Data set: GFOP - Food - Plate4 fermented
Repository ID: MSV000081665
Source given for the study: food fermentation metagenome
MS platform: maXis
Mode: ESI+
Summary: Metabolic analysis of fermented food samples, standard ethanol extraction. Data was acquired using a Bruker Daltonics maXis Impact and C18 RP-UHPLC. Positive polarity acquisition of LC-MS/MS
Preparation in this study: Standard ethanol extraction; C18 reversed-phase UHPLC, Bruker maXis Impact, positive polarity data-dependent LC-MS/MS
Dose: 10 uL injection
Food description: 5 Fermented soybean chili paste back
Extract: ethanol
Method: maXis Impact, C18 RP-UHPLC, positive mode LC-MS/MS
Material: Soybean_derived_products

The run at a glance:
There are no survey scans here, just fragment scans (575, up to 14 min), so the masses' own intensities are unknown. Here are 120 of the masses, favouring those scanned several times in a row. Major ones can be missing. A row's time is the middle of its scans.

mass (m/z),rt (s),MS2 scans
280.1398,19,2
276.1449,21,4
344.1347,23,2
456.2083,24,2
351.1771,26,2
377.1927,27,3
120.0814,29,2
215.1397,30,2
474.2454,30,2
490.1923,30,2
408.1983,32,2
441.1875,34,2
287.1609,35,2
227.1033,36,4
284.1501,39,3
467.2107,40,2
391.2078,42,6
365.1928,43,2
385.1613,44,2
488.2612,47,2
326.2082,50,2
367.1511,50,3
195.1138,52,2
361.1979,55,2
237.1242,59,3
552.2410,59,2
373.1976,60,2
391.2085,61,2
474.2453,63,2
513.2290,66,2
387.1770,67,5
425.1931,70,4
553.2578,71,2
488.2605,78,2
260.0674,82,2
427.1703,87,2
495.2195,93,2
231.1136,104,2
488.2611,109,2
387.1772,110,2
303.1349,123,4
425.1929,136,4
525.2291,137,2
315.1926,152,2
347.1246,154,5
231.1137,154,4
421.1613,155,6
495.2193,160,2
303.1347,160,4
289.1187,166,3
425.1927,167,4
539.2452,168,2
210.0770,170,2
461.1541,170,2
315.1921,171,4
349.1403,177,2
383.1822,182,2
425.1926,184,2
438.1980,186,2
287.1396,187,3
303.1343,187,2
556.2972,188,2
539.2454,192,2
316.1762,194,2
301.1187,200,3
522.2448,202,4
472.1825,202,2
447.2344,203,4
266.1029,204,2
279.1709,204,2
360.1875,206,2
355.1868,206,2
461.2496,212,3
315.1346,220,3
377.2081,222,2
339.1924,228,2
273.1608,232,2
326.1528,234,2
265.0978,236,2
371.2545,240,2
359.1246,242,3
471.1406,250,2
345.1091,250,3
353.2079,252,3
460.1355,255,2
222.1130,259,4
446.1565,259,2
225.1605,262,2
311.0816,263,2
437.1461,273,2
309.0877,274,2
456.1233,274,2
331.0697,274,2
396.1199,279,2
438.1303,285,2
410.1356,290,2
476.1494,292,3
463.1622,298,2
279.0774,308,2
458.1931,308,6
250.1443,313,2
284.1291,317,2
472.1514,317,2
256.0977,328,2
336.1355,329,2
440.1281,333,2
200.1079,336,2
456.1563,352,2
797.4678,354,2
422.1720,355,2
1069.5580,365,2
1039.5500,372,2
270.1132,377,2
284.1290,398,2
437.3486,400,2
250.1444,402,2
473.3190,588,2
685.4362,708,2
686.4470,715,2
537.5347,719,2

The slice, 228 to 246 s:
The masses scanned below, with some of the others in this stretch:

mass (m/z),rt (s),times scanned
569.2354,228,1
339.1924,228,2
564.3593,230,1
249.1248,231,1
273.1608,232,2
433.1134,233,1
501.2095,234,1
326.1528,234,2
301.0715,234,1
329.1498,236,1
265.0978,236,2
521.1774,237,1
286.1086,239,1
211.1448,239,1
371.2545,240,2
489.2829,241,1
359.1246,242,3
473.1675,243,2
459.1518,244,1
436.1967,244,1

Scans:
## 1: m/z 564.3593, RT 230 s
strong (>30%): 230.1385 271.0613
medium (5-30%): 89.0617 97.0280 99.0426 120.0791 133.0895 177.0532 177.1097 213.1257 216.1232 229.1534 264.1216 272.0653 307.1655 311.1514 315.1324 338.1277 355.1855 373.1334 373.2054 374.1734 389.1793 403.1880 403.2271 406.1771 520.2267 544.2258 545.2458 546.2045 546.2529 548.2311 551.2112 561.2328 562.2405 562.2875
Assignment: Tentative composition C24H54NO13+. This scan alone may not settle the call.

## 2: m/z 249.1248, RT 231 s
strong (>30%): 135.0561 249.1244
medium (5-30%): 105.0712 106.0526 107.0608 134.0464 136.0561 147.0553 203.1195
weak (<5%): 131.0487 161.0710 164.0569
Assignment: Tentative formulas, best first: C13H17N2O3+ 0.69. The first would be C13H16N2O3 as [M+H]+. Under C13H17N2O3+: fragments: 203.1195 C12H15N2O+, 161.0710 C9H9N2O+, 147.0553 C8H7N2O+, 135.0561 C7H7N2O+, 107.0608 C6H7N2+, 105.0712 C8H9+.

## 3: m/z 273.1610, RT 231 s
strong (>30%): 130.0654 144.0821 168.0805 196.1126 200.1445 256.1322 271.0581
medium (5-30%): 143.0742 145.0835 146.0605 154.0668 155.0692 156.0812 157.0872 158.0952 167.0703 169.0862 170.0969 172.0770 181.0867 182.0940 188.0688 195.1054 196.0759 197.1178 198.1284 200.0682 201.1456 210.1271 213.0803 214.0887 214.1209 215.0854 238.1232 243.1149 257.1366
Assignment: Mass differences fit H2O + NH3 to 238.1232, C3H9N to 214.0887, C2H5NO2 to 198.1284. By mass alone: 170.0969 C12H12N+, 156.0812 C11H10N+, 144.0821 C10H10N+, 130.0654 C9H8N+. Possible markers: 130.0654 (indole methylene).

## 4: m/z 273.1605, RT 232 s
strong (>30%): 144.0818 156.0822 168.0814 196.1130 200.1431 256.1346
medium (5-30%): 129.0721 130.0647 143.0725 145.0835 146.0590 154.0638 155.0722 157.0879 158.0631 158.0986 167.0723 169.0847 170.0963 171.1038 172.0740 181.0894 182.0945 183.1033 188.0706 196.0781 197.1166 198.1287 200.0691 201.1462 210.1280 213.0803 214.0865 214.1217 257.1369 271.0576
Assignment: C16H21N2O2+; most likely C16H20N2O2 as [M+H]+. No structure assigned. Confidence 0.99.
Peak formulas, by exact mass: 130.0647: C9H8N+ | 144.0818: C10H10N+ | 156.0822: C11H10N+ | 168.0814: C12H10N+ | 170.0963: C12H12N+ | 181.0894: C13H11N+• | 188.0706: C11H10NO2+ (loss of C5H11N) | 196.1130: C14H14N+ (loss of C2H7NO2) | 198.1287: C14H16N+ (loss of C2H5NO2) | 210.1280: C15H16N+ (loss of CH5NO2) | 213.0803: C13H11NO2+• | 214.0865: C13H12NO2+ (loss of C3H9N) | 256.1346: C16H18NO2+ (loss of NH3)
Structure candidates for C16H20N2O2 [M+H]+, most likely first: CC(C)CC1NC(C(=O)O)Cc2c1[nH]c1ccccc21 25% | CCCCC1NC(C(=O)O)Cc2c1[nH]c1ccccc21 6% | CC(C)=CCc1[nH]c2ccccc2c1CC(N)C(=O)O 4% | none of these 65%

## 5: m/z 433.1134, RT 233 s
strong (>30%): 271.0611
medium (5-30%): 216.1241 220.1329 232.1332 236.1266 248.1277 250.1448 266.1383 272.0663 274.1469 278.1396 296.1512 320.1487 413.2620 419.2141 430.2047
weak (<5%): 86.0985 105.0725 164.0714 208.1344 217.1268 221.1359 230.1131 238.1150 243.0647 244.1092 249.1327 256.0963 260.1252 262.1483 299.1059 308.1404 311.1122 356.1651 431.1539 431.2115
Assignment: Ion formula C21H21O10+; adduct and structure open. Confidence 0.99.
Peak formulas, by exact mass: 271.0611: C15H11O5+

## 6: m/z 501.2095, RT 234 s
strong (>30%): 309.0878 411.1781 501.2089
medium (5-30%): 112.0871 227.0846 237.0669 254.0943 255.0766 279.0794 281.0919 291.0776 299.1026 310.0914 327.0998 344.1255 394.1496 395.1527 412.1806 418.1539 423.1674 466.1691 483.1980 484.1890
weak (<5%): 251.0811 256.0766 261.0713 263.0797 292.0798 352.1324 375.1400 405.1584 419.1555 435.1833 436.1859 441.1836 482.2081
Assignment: Mass differences fit H2O to 483.1980. By mass alone: 112.0871 C5H10N3+.

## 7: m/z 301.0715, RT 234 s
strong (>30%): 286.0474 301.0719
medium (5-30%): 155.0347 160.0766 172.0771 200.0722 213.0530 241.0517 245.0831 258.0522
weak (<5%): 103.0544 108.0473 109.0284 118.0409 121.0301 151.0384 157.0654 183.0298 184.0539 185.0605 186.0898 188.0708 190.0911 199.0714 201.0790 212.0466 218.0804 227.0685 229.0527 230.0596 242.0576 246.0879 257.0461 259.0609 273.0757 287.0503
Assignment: Ion formula C16H13O6+; adduct and structure open.

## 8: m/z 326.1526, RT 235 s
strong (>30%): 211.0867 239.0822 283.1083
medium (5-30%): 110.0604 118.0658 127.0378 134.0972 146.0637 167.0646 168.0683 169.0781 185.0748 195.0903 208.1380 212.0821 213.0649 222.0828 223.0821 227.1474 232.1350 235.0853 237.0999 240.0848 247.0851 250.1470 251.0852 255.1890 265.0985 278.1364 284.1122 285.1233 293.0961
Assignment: By mass alone: 134.0972 C9H12N+, 118.0658 C8H8N+, 110.0604 C6H8NO+.

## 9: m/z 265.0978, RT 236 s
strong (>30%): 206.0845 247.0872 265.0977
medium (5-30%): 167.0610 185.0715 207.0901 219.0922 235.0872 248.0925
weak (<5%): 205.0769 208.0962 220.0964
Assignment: Likely Perlolyrine, OCc1ccc(-c2nccc3c2[nH]c2ccccc23)o1 (C16H12N2O2, [M+H]+). Confidence 0.74.
Peak formulas, by exact mass: 167.0610: C11H7N2+ (*c1nccc2c1[nH]c1ccccc12) | 185.0715: C11H9N2O+ (loss of C5H4O) | 206.0845: C14H10N2+• | 219.0922: C15H11N2+ (loss of CH2O2) | 235.0872: C15H11N2O+ (loss of CH2O) | 247.0872: C16H11N2O+ (loss of H2O) | 265.0977: precursor
Structure candidates for C16H12N2O2 [M+H]+, most likely first: Perlolyrine, OCc1ccc(-c2nccc3c2[nH]c2ccccc23)o1 74% | none of these 26%

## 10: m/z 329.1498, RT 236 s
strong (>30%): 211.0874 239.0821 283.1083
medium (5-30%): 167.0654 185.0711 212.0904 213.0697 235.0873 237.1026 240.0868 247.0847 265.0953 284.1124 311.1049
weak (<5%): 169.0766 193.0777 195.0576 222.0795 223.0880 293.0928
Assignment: C18H21N2O4+; most likely C18H20N2O4 as [M+H]+. No structure assigned. Confidence 1.00.
Peak formulas, by exact mass: 185.0711: C11H9N2O+ | 193.0777: C13H9N2+ | 211.0874: C13H11N2O+ | 223.0880: C14H11N2O+ | 235.0873: C15H11N2O+ | 237.1026: C15H13N2O+ (loss of C3H8O3) | 239.0821: C14H11N2O2+ (loss of C4H10O2) | 247.0847: C13H13NO4+• | 283.1083: C16H15N2O3+ (loss of C2H6O)
Structure candidates for C18H20N2O4 [M+H]+, most likely first: CCOC(CC(=O)c1nccc2c1[nH]c1ccccc12)C(O)CO (in silico) 12% | none of these 88%

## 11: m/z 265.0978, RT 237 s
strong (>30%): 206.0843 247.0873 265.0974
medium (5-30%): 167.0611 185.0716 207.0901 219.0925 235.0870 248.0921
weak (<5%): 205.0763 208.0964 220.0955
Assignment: Likely Perlolyrine, OCc1ccc(-c2nccc3c2[nH]c2ccccc23)o1 (C16H12N2O2, [M+H]+). Confidence 0.74.
Peak formulas, by exact mass: 167.0611: C11H7N2+ (*c1nccc2c1[nH]c1ccccc12) | 185.0716: C11H9N2O+ (loss of C5H4O) | 206.0843: C14H10N2+• | 219.0925: C15H11N2+ (loss of CH2O2) | 235.0870: C15H11N2O+ (loss of CH2O) | 247.0873: C16H11N2O+ (loss of H2O) | 265.0974: precursor
Structure candidates for C16H12N2O2 [M+H]+, most likely first: Perlolyrine, OCc1ccc(-c2nccc3c2[nH]c2ccccc23)o1 74% | none of these 26%

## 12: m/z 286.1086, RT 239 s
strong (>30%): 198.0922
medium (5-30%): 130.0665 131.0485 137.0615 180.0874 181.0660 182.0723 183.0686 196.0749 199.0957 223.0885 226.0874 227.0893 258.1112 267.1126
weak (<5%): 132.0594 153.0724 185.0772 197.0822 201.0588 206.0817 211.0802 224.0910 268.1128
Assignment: C16H16NO4+; most likely C16H15NO4 as [M+H]+. No structure assigned. Confidence 0.71.
Peak formulas, by exact mass: 130.0665: C9H8N+ | 181.0660: C13H9O+ | 183.0686: C12H9NO+• | 198.0922: C13H12NO+ (loss of C3H4O3) | 226.0874: C14H12NO2+ (loss of C2H4O2)

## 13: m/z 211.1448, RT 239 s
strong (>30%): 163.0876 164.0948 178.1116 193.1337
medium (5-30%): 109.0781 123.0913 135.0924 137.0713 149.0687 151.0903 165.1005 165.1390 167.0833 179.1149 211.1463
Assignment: C11H19N2O2+; most likely C11H18N2O2 as [M+H]+. No structure assigned. Confidence 0.95.
Peak formulas, by exact mass: 123.0913: C7H11N2+ (loss of C4H8O2) | 135.0924: C8H11N2+ (loss of C3H8O2) | 137.0713: C7H9N2O+ (loss of C4H10O) | 163.0876: C9H11N2O+ | 164.0948: C9H12N2O+• | 165.1390: C10H17N2+ (loss of CH2O2) | 178.1116: C10H14N2O+• | 193.1337: C11H17N2O+ (loss of H2O) | 211.1463: precursor

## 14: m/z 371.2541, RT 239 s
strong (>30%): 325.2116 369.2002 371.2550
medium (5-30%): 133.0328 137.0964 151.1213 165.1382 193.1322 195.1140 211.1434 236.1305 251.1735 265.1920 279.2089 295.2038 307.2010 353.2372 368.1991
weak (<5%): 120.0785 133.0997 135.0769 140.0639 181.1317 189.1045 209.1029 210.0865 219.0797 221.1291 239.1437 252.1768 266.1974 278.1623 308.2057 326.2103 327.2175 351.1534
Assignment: Mass differences fit C2H6O to 325.2116. By mass alone: 137.0964 C9H13O+.

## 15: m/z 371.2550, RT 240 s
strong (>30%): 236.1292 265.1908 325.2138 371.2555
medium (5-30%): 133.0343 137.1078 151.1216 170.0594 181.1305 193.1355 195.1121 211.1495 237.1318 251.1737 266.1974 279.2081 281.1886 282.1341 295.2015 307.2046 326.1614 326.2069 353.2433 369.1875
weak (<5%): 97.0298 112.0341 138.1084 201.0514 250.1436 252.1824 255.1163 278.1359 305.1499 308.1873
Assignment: Mass differences fit C2H6O to 325.2138. By mass alone: 137.1078 C8H13N2+.

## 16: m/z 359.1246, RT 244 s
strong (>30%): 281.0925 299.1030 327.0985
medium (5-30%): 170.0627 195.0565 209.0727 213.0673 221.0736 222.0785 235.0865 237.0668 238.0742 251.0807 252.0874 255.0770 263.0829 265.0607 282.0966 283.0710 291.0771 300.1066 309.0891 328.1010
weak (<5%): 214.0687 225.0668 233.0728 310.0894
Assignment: C18H19N2O6+; most likely C18H18N2O6 as [M+H]+. No structure assigned. Confidence 0.97.
Peak formulas, by exact mass: 195.0565: C12H7N2O+ | 209.0727: C13H9N2O+ | 213.0673: C12H9N2O2+ | 225.0668: C13H9N2O2+ | 235.0865: C15H11N2O+ | 237.0668: C14H9N2O2+ | 251.0807: C12H13NO5+• | 252.0874: C12H14NO5+ | 255.0770: C14H11N2O3+ | 263.0829: C16H11N2O2+ | 265.0607: C15H9N2O3+ | 281.0925: C16H13N2O3+ (loss of C2H6O3) | 291.0771: C17H11N2O3+ | 299.1030: C16H15N2O4+ (loss of C2H4O2) | 309.0891: C17H13N2O4+ | 327.0985: C17H15N2O5+ (loss of CH4O)

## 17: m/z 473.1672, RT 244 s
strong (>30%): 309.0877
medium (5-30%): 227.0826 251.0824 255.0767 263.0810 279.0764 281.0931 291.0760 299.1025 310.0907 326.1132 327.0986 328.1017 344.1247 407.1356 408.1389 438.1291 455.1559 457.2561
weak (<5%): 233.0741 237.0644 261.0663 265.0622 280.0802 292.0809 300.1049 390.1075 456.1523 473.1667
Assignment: C22H25N4O8+; most likely C22H24N4O8 as [M+H]+. No structure assigned. Confidence 0.94.
Peak formulas, by exact mass: 227.0826: C13H11N2O2+ | 251.0824: C15H11N2O2+ | 255.0767: C14H11N2O3+ | 261.0663: C16H9N2O2+ | 265.0622: C15H9N2O3+ | 279.0764: C16H11N2O3+ | 281.0931: C16H13N2O3+ | 291.0760: C14H13NO6+• | 299.1025: C13H17NO7+• | 309.0877: C17H13N2O4+ | 327.0986: C17H15N2O5+ | 344.1247: C17H18N3O5+ | 407.1356: C21H19N4O5+ | 473.1667: precursor

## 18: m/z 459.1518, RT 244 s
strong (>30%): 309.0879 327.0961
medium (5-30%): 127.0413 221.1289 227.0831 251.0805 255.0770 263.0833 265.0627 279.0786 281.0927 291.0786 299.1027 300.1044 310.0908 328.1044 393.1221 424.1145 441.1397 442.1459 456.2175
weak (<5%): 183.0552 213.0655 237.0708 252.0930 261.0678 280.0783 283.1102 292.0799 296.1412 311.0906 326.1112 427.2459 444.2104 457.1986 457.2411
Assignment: Mass differences fit H2O + NH3 to 424.1145. Tentative formulas, best first: C21H23N4O8+ 0.31.

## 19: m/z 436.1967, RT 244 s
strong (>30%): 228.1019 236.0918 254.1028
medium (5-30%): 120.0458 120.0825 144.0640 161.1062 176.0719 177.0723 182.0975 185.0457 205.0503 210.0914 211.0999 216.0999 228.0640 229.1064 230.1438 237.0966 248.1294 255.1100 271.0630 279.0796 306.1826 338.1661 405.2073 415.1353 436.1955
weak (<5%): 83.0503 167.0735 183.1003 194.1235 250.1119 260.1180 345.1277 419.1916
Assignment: Not annotated.

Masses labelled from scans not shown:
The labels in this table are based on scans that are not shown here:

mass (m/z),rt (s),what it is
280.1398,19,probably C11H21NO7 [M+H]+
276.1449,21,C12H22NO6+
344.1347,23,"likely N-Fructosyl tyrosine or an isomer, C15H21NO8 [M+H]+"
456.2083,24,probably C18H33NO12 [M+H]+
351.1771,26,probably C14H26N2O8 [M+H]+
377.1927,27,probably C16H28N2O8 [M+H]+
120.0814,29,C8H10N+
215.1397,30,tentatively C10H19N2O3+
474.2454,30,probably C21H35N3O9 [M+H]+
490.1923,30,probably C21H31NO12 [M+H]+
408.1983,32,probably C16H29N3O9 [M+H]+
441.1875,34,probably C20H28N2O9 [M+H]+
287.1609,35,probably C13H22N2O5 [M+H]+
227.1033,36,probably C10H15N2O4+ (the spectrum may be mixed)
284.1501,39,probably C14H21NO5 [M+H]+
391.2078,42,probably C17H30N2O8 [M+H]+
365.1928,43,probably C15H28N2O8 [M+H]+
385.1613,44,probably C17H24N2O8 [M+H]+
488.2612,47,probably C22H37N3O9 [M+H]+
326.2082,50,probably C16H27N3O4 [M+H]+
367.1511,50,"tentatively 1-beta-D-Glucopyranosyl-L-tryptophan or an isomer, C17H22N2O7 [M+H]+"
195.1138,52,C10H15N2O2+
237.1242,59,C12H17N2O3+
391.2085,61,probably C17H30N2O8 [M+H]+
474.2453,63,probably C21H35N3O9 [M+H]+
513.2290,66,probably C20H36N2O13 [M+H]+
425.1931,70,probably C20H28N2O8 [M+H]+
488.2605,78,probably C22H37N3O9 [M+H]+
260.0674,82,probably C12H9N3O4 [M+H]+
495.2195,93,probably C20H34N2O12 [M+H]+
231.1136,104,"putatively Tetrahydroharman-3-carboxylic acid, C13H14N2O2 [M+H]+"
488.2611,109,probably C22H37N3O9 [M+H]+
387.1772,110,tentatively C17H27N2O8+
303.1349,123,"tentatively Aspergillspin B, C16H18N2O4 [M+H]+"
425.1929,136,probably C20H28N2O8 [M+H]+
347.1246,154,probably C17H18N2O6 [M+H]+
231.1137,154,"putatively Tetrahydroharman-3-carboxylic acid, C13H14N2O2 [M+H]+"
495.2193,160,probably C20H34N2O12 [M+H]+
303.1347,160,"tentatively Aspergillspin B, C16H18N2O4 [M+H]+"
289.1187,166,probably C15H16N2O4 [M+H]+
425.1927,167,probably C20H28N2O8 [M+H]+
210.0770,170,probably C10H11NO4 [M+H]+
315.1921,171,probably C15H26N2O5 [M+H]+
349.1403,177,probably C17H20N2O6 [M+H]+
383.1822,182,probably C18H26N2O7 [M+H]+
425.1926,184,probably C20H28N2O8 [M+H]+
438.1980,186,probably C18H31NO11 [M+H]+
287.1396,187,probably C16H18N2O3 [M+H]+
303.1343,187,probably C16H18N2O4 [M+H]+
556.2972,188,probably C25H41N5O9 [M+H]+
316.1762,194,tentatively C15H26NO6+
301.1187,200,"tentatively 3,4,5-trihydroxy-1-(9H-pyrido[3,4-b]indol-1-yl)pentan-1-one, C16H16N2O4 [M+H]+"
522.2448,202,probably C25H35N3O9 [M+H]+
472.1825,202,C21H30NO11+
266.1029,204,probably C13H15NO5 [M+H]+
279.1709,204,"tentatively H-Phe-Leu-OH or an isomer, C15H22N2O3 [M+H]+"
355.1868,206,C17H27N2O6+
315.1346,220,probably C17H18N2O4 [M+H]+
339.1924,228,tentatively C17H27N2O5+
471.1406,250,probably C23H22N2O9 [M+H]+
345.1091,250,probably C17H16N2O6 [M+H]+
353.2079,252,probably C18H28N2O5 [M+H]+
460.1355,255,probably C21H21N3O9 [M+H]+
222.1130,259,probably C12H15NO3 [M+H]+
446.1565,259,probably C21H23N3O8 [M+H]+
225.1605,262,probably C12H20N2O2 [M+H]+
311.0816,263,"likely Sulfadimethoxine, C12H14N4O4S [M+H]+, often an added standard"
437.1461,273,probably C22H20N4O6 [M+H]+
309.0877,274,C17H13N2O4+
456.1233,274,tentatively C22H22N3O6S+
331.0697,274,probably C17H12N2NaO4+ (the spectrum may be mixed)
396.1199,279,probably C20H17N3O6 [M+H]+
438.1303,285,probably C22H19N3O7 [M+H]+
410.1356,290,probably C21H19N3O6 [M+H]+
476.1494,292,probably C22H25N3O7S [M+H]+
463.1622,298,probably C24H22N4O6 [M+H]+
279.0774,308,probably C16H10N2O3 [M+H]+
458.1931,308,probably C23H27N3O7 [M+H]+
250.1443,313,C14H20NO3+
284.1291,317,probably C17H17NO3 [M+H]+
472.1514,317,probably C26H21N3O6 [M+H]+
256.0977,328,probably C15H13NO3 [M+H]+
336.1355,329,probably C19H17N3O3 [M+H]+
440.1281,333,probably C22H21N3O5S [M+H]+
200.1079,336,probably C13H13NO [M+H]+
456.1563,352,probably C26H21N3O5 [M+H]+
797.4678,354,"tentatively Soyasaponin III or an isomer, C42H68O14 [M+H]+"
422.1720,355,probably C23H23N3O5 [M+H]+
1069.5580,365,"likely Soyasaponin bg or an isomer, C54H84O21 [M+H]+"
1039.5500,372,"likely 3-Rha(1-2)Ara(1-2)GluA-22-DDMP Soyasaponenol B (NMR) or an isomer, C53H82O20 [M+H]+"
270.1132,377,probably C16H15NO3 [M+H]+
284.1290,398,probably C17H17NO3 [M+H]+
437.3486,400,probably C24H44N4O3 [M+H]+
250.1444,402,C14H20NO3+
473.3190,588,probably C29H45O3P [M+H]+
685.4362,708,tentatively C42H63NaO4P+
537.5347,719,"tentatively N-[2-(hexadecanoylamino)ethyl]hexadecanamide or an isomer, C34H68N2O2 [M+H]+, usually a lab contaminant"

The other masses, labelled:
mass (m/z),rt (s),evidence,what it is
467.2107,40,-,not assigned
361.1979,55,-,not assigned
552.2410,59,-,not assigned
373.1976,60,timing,probably [M+H-H2O]+ of the molecule that gives 391.2085 (C17H30N2O8)
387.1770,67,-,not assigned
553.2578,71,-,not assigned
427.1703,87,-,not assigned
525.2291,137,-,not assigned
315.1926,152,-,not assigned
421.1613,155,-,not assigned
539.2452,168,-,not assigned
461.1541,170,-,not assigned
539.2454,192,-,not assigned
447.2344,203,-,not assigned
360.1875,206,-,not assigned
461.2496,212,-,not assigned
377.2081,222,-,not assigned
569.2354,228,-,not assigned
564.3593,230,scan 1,tentatively C24H54NO13+
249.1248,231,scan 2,not assigned
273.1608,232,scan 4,probably C16H20N2O2 [M+H]+
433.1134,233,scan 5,C21H21O10+
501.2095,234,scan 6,not assigned
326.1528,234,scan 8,not assigned
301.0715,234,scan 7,probably C16H13O6+
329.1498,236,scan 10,probably C18H20N2O4 [M+H]+
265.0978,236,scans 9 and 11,"likely Perlolyrine, C16H12N2O2 [M+H]+"
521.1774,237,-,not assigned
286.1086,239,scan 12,probably C16H15NO4 [M+H]+
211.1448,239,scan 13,probably C11H18N2O2 [M+H]+
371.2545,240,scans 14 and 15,not assigned
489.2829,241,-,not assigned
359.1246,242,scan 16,probably C18H18N2O6 [M+H]+
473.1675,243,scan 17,probably C22H24N4O8 [M+H]+
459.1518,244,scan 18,not assigned
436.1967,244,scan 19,not assigned
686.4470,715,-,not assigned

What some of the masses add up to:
- At 61 s, 2 masses probably come from one molecule, C17H30N2O8: 391.2085 [M+H]+ and 373.1976 [M+H-H2O]+.